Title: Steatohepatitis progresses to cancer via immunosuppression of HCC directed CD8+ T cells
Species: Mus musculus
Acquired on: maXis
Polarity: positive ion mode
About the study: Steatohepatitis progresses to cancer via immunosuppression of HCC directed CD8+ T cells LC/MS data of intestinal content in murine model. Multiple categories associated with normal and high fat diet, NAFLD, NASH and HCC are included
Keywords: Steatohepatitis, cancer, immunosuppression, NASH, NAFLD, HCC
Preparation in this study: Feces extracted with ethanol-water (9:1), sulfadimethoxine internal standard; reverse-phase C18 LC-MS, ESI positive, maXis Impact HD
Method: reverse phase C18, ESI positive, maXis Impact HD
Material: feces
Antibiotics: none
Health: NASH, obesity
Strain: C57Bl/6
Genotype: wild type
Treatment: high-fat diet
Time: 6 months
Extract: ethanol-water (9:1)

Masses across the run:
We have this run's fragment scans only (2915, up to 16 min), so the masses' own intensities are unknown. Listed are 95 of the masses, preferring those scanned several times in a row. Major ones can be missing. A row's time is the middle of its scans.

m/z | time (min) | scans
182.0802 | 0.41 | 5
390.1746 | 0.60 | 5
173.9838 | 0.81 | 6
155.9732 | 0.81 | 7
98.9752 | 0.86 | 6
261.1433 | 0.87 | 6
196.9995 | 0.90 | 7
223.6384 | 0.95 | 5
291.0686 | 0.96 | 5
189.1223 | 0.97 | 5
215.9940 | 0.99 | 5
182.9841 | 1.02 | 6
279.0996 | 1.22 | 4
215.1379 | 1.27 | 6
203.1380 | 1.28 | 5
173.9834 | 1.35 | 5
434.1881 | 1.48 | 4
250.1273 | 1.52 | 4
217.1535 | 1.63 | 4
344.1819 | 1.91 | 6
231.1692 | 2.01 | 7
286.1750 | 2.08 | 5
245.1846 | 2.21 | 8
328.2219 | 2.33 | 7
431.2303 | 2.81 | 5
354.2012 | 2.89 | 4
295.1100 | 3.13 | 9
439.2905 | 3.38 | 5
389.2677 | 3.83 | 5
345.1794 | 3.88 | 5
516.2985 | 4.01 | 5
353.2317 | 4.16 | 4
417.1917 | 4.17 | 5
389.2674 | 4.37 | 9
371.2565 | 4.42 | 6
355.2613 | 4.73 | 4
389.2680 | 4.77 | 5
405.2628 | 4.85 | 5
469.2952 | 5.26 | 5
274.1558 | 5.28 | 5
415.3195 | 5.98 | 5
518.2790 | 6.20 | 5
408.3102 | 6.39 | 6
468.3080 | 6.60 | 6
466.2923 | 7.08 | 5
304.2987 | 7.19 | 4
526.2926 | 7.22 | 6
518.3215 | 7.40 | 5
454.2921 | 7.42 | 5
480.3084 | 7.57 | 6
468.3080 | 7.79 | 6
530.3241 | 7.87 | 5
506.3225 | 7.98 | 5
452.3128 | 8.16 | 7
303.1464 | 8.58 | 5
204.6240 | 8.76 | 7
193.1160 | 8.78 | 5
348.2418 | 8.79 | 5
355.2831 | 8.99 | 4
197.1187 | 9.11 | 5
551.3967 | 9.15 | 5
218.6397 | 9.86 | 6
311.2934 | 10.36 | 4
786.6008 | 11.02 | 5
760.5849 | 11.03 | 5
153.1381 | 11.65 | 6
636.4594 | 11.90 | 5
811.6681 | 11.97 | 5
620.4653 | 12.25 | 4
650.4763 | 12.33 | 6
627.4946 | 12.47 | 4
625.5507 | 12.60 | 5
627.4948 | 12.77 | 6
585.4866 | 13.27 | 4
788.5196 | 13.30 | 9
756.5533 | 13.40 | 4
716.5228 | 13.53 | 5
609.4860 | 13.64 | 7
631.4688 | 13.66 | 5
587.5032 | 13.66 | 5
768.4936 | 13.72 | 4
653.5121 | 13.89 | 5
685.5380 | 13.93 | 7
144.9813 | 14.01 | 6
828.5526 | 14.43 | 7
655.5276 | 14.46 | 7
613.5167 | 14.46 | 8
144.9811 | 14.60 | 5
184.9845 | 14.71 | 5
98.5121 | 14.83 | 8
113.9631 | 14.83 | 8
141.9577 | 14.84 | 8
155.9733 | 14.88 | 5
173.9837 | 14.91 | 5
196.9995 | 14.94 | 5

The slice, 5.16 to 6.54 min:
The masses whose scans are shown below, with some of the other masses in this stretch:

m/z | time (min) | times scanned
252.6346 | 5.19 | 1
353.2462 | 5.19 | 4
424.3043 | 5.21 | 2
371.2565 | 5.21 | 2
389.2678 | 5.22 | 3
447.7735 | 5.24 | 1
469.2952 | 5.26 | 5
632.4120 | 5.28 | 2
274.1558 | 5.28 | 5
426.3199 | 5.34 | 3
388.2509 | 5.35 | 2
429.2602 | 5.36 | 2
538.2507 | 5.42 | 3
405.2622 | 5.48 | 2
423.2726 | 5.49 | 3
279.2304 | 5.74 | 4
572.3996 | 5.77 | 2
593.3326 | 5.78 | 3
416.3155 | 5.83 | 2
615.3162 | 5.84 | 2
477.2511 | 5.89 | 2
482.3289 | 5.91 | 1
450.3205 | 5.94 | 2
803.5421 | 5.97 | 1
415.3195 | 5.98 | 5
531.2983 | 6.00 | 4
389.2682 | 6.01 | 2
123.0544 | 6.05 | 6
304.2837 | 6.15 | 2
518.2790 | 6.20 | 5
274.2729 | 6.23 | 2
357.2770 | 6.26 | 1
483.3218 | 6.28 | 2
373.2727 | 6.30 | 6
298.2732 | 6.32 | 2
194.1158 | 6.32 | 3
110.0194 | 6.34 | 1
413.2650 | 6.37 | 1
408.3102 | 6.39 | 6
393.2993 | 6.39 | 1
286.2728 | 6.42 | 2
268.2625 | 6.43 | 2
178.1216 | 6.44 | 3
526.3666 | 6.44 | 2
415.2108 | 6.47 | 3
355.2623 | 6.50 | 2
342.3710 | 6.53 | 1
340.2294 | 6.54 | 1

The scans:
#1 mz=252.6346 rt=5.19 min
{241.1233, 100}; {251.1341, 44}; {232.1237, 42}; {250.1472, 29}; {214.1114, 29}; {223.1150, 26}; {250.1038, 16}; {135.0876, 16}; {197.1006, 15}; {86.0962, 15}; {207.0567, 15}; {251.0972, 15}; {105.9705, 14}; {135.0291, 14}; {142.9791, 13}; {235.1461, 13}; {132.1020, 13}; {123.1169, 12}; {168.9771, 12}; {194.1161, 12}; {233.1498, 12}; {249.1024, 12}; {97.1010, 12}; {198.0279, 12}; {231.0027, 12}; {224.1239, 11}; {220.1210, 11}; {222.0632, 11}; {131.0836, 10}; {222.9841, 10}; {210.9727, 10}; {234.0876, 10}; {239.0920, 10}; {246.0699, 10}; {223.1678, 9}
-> No confident match or formula.

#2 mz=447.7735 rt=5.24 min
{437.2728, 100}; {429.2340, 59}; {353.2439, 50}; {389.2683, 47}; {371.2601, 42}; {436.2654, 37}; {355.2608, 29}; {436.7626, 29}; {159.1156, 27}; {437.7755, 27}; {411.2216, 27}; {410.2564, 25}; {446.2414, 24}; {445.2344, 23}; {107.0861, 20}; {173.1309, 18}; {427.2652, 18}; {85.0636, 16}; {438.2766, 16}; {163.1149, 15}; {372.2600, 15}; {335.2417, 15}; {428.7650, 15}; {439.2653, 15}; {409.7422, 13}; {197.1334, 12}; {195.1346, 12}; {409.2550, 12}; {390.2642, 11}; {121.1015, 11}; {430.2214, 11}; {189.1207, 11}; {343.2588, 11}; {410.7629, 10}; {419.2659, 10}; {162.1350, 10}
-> Small ions: 121.1015 C9H13+, 107.0861 C8H11+.

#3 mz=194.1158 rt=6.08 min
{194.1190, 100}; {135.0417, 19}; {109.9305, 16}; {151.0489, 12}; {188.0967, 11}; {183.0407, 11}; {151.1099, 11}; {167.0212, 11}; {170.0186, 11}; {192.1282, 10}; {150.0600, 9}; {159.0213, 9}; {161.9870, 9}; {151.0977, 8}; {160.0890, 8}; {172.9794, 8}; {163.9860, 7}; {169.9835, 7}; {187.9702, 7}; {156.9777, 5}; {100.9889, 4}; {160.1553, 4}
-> Neutral losses: HNCO to 151.1099, C3H9N to 135.0417.

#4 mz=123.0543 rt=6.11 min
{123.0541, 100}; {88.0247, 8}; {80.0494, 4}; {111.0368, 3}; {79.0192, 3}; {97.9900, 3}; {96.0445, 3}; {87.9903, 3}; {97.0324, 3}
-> Tentative composition C6H7N2O+.

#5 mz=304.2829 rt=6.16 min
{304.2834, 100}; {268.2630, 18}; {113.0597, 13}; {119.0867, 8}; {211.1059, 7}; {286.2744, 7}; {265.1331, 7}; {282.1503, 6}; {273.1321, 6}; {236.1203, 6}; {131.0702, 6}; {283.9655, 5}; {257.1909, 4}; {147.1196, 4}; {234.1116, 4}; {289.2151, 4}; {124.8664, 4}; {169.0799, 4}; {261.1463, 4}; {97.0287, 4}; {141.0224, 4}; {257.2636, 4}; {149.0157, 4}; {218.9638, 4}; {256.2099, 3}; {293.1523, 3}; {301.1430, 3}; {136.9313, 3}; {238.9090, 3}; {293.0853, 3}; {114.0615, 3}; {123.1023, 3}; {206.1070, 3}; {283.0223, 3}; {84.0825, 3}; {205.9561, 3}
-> Tentative composition C17H38NO3+. A better scan would help confirm this.

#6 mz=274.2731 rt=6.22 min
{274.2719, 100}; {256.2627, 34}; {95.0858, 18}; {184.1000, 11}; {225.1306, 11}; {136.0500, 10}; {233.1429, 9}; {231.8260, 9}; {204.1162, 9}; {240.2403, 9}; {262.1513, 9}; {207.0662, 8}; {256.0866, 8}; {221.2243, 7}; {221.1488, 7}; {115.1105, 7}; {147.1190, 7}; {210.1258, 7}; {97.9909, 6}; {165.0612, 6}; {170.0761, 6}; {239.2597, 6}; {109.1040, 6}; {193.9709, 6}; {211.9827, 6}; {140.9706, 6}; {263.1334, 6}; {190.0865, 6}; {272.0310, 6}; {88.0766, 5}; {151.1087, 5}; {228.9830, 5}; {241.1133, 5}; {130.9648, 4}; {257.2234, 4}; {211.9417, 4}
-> Tentative composition C16H36NO2+.

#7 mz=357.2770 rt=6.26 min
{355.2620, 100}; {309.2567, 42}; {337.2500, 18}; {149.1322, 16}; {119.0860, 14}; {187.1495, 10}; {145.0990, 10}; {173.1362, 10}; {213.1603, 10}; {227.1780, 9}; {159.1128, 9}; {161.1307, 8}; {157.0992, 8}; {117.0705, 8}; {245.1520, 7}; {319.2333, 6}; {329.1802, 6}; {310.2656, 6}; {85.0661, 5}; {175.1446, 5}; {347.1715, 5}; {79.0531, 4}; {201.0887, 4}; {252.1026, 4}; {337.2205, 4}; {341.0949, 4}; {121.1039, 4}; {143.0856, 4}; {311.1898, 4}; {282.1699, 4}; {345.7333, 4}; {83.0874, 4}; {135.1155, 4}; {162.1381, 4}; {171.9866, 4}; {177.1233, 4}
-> Tentative composition C24H37O2+.

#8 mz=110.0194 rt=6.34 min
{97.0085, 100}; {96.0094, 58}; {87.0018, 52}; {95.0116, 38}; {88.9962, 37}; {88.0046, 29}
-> Likely inorganic or metal-containing ion. A better scan would help confirm this.

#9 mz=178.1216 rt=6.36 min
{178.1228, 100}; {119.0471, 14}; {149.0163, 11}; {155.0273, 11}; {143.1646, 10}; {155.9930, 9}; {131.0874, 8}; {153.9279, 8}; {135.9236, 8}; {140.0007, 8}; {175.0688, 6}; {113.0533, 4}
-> The ion is C11H16NO+. A better scan would help confirm this.

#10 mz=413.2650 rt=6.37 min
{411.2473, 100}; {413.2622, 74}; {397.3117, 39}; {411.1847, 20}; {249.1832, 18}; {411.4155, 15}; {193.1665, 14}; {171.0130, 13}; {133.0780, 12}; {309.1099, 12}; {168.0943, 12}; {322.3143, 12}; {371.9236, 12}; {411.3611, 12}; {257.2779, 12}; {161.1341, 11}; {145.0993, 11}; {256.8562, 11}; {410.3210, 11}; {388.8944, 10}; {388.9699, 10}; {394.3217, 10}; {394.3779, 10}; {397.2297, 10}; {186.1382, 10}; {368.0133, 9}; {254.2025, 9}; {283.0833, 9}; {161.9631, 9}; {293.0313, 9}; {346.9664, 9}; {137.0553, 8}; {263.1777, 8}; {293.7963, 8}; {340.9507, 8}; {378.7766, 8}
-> Tentative composition C24H38NaO4+. A better scan would help confirm this.

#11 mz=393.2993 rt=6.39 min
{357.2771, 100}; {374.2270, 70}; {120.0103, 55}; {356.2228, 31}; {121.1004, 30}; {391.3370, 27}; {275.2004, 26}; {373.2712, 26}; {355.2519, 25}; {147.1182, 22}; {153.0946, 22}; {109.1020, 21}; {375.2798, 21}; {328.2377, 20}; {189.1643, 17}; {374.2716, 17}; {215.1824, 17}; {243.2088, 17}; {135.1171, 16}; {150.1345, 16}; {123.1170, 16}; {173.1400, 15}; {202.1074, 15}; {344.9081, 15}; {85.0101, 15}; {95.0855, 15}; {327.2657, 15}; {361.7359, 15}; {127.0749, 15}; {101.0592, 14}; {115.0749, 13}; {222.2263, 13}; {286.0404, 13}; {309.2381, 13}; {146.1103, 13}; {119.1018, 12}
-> Tentative composition C24H41O4+.

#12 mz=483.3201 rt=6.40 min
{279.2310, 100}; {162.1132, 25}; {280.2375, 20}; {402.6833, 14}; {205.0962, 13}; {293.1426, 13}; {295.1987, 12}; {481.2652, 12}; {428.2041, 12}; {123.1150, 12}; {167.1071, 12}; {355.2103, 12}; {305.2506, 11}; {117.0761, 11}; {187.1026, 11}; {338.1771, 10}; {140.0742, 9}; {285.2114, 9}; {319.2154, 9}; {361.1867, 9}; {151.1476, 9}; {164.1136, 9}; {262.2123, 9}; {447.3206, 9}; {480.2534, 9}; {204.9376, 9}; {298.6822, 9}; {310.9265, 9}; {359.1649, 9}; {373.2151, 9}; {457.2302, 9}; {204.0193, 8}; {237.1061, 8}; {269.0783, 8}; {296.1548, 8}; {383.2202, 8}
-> Likely the lipid PE-Cer 20:0;O3 (C22H47N2O7P, [M+H]+). A better scan would help confirm this.
Assigned peaks:
- 123.1150 C9H15+
- 151.1476 C11H19+
- 162.1132 C7H16NO3+
- 167.1071 C10H15O2+
- 269.0783 C9H18O7P+
- 373.2151 C19H34O5P+

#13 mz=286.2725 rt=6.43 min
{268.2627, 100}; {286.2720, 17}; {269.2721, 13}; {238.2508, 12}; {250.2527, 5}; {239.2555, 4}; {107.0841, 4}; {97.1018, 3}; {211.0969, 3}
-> [M+H]+ of C17H35NO2; a weak lead is 1-aminoheptadec-3-ene-1,2-diol, CCCCCCCCCCCCCC=CC(O)C(N)O or something close to it.
Assigned peaks:
- 238.2508 C16H32N+ loss of CH4O2
- 250.2527 C17H32N+ loss of 2 H2O
- 268.2627 C17H34NO+ loss of H2O
- 286.2720 C17H36NO2+ (precursor)

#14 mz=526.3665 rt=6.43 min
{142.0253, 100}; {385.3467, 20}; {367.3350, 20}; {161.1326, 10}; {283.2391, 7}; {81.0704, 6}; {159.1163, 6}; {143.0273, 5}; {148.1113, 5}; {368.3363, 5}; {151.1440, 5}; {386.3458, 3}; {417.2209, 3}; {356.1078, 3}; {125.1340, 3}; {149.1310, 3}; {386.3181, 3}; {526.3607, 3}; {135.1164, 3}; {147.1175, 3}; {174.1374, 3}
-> Neutral losses: C2H8NO4P to 385.3467. Small ions: 161.1326 C12H17+, 159.1163 C12H15+, 81.0704 C6H9+.

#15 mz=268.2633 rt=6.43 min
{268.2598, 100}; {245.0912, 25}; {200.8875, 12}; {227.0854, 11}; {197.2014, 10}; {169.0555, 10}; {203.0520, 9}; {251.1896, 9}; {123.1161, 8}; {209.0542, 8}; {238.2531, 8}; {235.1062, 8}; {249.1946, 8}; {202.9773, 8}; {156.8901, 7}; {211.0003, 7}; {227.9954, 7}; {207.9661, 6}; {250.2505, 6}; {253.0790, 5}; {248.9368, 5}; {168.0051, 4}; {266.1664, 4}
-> Tentative composition C17H34NO+. A better scan would help confirm this.

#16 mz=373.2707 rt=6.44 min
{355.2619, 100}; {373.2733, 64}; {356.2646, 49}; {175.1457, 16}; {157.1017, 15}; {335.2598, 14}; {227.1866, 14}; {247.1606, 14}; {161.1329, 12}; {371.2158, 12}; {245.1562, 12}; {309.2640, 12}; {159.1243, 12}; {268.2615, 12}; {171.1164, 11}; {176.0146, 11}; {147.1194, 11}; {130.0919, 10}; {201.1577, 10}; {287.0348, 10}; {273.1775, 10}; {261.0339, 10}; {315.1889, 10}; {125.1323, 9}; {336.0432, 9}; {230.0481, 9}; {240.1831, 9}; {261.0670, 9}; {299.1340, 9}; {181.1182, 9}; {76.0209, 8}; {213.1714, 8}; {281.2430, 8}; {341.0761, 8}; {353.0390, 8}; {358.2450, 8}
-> Tentative composition C24H37O3+.

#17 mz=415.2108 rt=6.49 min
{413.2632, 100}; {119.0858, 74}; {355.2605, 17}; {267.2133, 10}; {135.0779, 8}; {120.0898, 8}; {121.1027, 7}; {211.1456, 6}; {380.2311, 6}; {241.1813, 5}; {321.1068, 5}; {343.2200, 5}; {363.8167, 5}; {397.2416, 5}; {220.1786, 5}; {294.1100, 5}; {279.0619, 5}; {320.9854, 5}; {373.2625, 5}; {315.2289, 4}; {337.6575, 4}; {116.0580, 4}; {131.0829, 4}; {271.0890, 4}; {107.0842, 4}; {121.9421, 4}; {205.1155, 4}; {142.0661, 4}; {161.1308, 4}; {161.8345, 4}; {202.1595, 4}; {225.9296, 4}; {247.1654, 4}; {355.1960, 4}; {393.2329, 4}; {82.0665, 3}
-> Tentative composition C24H31O6+. A better scan would help confirm this.

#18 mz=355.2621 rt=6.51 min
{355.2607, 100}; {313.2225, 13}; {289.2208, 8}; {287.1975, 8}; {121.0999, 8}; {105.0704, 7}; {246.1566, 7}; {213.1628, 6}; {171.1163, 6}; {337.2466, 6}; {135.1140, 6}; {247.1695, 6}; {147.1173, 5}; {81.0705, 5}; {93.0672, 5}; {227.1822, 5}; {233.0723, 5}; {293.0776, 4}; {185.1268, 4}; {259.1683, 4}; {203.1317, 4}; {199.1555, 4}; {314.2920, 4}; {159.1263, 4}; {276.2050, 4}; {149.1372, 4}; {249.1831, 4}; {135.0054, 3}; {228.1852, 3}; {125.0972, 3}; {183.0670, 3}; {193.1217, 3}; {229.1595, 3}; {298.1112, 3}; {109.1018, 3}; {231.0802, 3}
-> Tentative composition C24H35O2+.

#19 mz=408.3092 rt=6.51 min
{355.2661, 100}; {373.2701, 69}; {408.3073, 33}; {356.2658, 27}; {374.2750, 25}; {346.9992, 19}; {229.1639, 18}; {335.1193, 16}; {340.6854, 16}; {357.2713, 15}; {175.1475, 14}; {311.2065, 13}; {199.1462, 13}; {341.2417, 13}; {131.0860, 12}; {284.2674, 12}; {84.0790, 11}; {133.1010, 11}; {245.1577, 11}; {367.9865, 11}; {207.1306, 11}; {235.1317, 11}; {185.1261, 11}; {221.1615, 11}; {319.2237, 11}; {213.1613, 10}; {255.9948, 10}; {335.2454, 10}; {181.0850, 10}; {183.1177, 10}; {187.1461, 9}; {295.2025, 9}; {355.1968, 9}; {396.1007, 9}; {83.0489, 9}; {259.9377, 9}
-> The ion is C24H42NO4+.

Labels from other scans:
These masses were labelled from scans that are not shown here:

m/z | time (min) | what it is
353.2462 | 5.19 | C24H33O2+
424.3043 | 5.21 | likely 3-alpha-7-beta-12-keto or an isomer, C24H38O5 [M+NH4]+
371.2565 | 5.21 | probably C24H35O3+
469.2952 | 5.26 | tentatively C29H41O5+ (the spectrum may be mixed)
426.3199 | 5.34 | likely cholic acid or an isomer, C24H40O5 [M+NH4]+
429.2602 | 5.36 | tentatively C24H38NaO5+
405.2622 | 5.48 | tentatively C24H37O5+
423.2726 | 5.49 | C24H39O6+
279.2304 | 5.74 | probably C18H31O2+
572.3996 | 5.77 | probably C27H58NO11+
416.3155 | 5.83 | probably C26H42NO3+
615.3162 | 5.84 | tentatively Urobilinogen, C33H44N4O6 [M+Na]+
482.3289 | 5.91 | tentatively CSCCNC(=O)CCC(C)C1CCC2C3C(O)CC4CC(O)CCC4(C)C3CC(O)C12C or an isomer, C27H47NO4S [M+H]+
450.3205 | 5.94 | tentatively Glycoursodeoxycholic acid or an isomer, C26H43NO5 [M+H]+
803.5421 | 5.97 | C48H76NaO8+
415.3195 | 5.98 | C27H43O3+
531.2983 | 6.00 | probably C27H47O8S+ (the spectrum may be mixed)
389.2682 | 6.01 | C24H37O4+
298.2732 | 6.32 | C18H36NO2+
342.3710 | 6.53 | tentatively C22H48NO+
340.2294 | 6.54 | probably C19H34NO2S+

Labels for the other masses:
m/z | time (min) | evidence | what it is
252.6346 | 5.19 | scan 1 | unlabelled
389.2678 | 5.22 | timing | probably [M+H-H2O]+ of the molecule that gives 424.3043 (likely 3-alpha-7-beta-12-keto or an isomer)
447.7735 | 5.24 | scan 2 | unlabelled
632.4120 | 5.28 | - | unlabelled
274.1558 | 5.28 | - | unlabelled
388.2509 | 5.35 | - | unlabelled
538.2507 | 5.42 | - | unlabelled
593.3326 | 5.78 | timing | probably [M+H]+ of the molecule that gives 615.3162 (tentatively Urobilinogen)
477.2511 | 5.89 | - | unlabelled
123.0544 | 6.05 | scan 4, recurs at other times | tentatively C6H7N2O+ (perhaps background, or a peak's tail)
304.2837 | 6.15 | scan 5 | tentatively C17H38NO3+
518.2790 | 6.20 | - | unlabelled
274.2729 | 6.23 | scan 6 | tentatively C16H36NO2+
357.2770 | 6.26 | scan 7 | tentatively C24H37O2+
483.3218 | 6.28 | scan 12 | likely PE-Cer 20:0;O3, C22H47N2O7P [M+H]+
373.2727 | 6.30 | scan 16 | tentatively C24H37O3+
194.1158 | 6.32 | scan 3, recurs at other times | unlabelled (perhaps background, or a peak's tail)
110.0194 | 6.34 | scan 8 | probably an inorganic or metal-containing ion
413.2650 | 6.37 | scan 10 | tentatively C24H38NaO4+
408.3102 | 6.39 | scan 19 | probably C24H42NO4+
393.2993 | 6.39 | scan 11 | tentatively C24H41O4+
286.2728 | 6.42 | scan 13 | tentatively 1-aminoheptadec-3-ene-1,2-diol or an isomer, C17H35NO2 [M+H]+
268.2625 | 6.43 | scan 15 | tentatively C17H34NO+
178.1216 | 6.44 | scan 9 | probably C11H16NO+
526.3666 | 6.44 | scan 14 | unlabelled
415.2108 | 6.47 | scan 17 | tentatively C24H31O6+
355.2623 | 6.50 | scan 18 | tentatively C24H35O2+

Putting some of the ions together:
- At 5.21 min, 2 masses probably come from one molecule, likely 3-alpha-7-beta-12-keto or an isomer (C24H38O5): 424.3043 [M+NH4]+ and 389.2678 [M+H-H2O]+.
- At 5.84 min, 2 masses probably come from one molecule, tentatively Urobilinogen (C33H44N4O6): 615.3162 [M+Na]+ and 593.3326 [M+H]+.